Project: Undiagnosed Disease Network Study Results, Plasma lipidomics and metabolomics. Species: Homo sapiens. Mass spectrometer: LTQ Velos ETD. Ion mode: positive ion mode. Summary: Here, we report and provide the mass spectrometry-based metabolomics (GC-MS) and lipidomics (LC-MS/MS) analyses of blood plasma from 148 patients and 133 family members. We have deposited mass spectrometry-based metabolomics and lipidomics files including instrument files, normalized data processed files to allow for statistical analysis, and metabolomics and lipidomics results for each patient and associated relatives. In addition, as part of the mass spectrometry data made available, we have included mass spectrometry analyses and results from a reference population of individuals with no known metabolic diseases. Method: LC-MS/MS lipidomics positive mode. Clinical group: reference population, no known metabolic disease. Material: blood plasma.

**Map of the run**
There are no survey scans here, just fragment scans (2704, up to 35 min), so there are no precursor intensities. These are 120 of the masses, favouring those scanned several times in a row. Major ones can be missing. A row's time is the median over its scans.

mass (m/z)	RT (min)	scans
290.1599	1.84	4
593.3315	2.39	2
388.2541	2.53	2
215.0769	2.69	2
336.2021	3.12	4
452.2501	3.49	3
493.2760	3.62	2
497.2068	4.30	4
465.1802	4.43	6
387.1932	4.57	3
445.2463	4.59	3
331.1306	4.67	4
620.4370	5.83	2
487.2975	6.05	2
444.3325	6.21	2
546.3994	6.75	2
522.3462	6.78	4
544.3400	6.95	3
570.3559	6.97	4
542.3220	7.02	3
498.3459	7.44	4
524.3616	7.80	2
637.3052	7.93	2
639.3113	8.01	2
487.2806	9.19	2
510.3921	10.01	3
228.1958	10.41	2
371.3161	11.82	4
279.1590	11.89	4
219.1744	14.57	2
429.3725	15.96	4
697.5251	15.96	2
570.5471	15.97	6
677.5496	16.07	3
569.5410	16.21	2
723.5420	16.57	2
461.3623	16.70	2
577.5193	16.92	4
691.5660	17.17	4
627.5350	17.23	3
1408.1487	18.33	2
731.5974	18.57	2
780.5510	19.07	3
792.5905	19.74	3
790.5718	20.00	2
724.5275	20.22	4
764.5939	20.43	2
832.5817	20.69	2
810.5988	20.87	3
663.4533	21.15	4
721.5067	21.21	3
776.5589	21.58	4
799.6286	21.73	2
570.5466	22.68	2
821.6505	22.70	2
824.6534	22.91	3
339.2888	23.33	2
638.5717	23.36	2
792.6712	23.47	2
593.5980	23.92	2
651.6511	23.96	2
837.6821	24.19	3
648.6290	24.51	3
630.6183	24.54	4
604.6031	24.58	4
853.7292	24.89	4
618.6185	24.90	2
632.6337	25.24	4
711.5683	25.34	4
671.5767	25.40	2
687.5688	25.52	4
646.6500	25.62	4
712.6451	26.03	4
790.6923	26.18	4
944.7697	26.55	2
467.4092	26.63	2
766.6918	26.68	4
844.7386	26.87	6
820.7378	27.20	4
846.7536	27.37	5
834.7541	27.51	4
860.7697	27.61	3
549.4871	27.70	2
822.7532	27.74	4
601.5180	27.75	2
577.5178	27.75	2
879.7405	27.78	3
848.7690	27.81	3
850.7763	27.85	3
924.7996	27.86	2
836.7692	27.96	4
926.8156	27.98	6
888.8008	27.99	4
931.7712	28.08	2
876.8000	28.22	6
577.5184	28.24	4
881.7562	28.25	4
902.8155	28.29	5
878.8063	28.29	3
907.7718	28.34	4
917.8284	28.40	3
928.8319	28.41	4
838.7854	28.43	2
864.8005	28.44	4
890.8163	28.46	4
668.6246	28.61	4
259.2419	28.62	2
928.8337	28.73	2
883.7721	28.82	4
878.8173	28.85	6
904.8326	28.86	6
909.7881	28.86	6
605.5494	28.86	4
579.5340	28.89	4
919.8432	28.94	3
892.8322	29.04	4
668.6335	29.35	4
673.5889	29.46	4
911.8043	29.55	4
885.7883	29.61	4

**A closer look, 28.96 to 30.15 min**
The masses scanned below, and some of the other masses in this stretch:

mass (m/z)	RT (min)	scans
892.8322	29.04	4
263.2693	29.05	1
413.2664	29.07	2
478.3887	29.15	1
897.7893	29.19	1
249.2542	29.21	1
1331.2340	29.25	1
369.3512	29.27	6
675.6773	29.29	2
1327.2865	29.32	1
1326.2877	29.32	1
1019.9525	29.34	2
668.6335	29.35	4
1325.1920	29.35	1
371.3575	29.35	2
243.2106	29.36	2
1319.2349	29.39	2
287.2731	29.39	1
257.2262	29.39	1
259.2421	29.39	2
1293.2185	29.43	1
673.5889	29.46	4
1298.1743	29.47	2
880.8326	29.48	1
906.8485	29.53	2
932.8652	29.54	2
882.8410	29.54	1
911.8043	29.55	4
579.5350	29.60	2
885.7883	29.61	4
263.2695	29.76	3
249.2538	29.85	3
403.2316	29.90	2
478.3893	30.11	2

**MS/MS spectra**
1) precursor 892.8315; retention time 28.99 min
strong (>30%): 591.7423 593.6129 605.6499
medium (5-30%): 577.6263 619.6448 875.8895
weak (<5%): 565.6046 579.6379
Ion formula probably C56H110NO6+.
Peak assignments: 577.6263 C40H81O+

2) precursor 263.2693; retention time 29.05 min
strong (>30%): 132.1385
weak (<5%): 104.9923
Ion formula probably C14H35N2O2+.
Peak assignments: 132.1385 C7H18NO+

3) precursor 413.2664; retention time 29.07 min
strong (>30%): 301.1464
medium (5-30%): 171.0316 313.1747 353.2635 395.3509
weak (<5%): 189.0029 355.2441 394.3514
Ion formula probably C24H38NaO4+. This scan alone may not settle the call.

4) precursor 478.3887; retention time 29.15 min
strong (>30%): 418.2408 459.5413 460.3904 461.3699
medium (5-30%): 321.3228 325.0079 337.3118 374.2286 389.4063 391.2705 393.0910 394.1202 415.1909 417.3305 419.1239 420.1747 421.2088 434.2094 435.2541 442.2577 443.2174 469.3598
Ion formula probably C29H52NO4+. Much of the strong signal is not assigned to this ion.

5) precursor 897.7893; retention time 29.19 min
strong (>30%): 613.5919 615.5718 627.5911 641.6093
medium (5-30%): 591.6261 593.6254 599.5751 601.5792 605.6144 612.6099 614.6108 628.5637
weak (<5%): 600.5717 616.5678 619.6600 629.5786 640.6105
C56H106NaO6+; most likely C56H106O6 as [M+Na]+. No structure assigned. This scan alone may not settle the call.
Peak assignments: 593.6254 C40H81O2+; 601.5792 C37H77O5+; 615.5718 C41H75O3+; 627.5911 C39H79O5+; 641.6093 C40H81O5+

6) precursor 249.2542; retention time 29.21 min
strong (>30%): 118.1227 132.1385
By mass alone: 132.1385 C7H18NO+, 118.1227 C6H16NO+.

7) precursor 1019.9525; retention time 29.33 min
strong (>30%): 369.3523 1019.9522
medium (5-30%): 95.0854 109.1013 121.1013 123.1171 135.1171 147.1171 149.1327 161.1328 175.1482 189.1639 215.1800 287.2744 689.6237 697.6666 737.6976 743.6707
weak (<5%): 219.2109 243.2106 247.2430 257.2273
[M+H]+ of C72H122O2; a weak lead is CC(C)CCCC(C)C1CCC2C3CC=C4CC(CCCCCCCCC=CCCCCCCCC(=O)OC5CCC6(C)C(=CCC7C6CCC6(C)C(C(C)CCCC(C)C)CCC76)C5)CCC4(C)C3CCC12C or something close to it.
Possible structures for C72H122O2 [M+H]+ (probability): CC(C)CCCC(C)C1CCC2C3CC=C4CC(CCCCCCCCC=CCCCCCCCC(=O)OC5CCC6(C)C(=CCC7C6CCC6(C)C(C(C)CCCC(C)C)CCC76)C5)CCC4(C)C3CCC12C: 0.40; other: 0.60
Peak assignments: 95.0854 C7H11+; 109.1013 C8H13+; 121.1013 C9H13+; 123.1171 C9H15+; 135.1171 C10H15+; 147.1171 C11H15+; 149.1327 C11H17+; 161.1328 C12H17+; 175.1482 C13H19+; 189.1639 C14H21+; 215.1800 C16H23+; 219.2109 C16H27+; 243.2106 C18H27+; 247.2430 C18H31+; 257.2273 C19H29+; 287.2744 C21H35+; 369.3523 C27H45+; 689.6237 C48H81O2+; 697.6666 C51H85+; 737.6976 C54H89+; 743.6707 C52H87O2+; 1019.9522 precursor

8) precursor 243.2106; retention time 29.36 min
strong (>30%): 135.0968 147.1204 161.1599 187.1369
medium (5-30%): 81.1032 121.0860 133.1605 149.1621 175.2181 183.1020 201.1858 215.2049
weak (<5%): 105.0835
The ion is C18H27+. This scan alone may not settle the call. Much of the strong signal is not assigned to this ion.

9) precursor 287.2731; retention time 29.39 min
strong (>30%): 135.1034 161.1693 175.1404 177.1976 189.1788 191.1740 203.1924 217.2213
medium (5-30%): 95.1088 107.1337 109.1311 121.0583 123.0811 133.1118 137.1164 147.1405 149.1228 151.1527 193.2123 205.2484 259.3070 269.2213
The ion is C21H35+. This scan alone may not settle the call. Much of the strong signal is not assigned to this ion.

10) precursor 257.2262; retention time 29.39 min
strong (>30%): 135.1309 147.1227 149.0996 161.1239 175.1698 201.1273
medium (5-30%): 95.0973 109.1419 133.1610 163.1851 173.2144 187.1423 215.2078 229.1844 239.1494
The ion is C19H29+. This scan alone may not settle the call. Much of the strong signal is not assigned to this ion.

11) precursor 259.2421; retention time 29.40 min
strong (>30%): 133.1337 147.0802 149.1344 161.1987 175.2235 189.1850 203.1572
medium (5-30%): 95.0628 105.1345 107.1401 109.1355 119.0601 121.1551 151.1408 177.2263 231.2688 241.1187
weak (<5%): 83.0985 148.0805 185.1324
The ion is C19H31+. This scan alone may not settle the call. Much of the strong signal is not assigned to this ion.

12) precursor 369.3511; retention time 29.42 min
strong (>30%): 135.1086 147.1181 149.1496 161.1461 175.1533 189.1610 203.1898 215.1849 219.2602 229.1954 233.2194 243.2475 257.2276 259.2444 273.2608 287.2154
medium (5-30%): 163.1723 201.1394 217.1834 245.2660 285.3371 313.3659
Ion formula probably C27H45+. This scan alone may not settle the call. Much of the strong signal is not assigned to this ion.

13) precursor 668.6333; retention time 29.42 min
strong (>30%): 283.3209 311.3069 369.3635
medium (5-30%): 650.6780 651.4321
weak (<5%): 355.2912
The ion is C45H82NO2+. This scan alone may not settle the call.

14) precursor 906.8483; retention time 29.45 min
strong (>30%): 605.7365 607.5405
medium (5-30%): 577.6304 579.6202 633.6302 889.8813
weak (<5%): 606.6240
Ion formula probably C57H112NO6+.

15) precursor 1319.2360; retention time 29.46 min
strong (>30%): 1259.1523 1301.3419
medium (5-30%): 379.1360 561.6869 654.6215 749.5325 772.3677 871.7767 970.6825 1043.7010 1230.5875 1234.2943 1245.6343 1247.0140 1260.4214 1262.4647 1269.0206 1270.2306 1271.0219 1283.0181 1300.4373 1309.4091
Ion formula probably C90H160NO4+. This ion alone may not settle the call.

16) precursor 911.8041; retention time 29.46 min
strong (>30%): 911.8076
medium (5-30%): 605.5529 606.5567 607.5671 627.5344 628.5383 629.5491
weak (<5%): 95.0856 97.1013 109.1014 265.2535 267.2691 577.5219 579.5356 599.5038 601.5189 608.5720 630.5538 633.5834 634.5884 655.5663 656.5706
C57H108NaO6+; most likely C57H108O6 as [M+Na]+. No structure assigned.
Peak assignments: 95.0856 C7H11+; 97.1013 C7H13+; 109.1014 C8H13+; 265.2535 C18H33O+; 267.2691 C18H35O+; 579.5356 C37H71O4+; 599.5038 C37H68NaO4+; 605.5529 C39H73O4+; 607.5671 C39H75O4+; 627.5344 C39H72NaO4+; 633.5834 C41H77O4+; 655.5663 C41H76NaO4+; 911.8076 precursor

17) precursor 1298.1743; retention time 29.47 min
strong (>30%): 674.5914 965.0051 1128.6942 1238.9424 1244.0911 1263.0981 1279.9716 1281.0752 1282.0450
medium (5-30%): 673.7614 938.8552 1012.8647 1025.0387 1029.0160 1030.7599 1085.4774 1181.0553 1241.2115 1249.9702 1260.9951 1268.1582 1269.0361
Ion formula probably C90H153O4+. This ion alone may not settle the call.

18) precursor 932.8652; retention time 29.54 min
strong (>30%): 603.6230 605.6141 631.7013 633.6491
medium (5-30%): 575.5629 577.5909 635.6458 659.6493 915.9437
Ion formula probably C59H114NO6+.

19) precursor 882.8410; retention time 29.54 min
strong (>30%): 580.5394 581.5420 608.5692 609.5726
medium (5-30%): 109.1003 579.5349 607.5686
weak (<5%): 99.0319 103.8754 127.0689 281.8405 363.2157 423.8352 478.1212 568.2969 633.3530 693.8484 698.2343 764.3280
The ion is C55H110NO6+. What was isolated is the M+2 isotope of that ion.

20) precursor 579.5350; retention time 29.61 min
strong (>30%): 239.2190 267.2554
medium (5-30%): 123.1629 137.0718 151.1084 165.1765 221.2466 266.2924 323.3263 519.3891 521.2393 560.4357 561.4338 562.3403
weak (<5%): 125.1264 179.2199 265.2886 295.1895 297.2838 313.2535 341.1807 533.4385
The ion is C37H71O4+. This scan alone may not settle the call.

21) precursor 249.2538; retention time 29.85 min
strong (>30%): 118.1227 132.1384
By mass alone: 132.1384 C7H18NO+, 118.1227 C6H16NO+.

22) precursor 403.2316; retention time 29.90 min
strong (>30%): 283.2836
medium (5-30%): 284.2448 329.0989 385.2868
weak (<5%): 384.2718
Ion formula probably C20H35O8+. This scan alone may not settle the call. Much of the strong signal is not assigned to this ion.

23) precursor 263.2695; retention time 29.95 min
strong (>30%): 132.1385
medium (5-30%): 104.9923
Ion formula probably C14H35N2O2+.
Peak assignments: 132.1385 C7H18NO+

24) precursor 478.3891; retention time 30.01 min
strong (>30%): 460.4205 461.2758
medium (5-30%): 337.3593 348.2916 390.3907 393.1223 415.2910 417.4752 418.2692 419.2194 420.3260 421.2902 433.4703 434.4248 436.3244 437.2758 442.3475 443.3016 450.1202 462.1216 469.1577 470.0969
Ion formula probably C29H52NO4+. Much of the strong signal is not assigned to this ion.

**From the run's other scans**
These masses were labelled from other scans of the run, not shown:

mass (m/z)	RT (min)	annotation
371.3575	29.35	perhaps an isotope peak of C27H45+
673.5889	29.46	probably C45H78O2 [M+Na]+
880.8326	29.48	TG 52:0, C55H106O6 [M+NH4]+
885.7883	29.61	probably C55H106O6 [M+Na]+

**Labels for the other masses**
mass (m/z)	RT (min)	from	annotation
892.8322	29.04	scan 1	tentatively C56H110NO6+
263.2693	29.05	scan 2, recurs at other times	tentatively C14H35N2O2+ (perhaps background, or a peak's tail)
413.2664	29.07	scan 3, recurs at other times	tentatively C24H38NaO4+ (perhaps background, or a peak's tail)
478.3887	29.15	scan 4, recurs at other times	tentatively C29H52NO4+ (the spectrum may be mixed) (perhaps background, or a peak's tail)
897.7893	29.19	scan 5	probably C56H106O6 [M+Na]+
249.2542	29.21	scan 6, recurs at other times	unknown (perhaps background, or a peak's tail)
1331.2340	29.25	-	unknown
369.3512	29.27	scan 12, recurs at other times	tentatively C27H45+ (the spectrum may be mixed) (perhaps background, or a peak's tail)
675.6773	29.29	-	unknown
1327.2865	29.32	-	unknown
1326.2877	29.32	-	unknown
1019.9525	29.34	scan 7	tentatively CC(C)CCCC(C)C1CCC2C3CC=C4CC(CCCCCCCCC=CCCCCCCCC(=O)OC5CCC6(C)C(=CCC7C6CCC6(C)C(C(C)CCCC(C)C)CCC76)C5)CCC4(C)C3CCC12C or an isomer, C72H122O2 [M+H]+
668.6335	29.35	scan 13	probably C45H82NO2+
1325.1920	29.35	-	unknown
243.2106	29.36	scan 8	probably C18H27+ (the spectrum may be mixed)
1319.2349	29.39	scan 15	tentatively C90H160NO4+
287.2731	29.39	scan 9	probably C21H35+ (the spectrum may be mixed)
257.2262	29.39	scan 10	probably C19H29+ (the spectrum may be mixed)
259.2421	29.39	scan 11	probably C19H31+ (the spectrum may be mixed)
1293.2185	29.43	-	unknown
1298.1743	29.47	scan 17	tentatively C90H153O4+
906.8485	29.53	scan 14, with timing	probably [M+NH4]+ of the molecule that gives 911.8043 (C57H108O6)
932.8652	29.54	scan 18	tentatively C59H114NO6+
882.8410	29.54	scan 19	perhaps an isotope peak of C55H110NO6+
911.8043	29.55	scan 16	probably C57H108O6 [M+Na]+
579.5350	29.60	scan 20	probably C37H71O4+
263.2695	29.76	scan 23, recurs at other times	tentatively C14H35N2O2+ (perhaps background, or a peak's tail)
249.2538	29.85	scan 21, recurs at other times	unknown (perhaps background, or a peak's tail)
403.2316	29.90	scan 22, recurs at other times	tentatively C20H35O8+ (the spectrum may be mixed) (perhaps background, or a peak's tail)
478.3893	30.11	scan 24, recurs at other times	tentatively C29H52NO4+ (the spectrum may be mixed) (perhaps background, or a peak's tail)

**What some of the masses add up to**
- At 29.55 min, 2 masses probably come from one molecule, C57H108O6: 911.8043 [M+Na]+ and 906.8485 [M+NH4]+.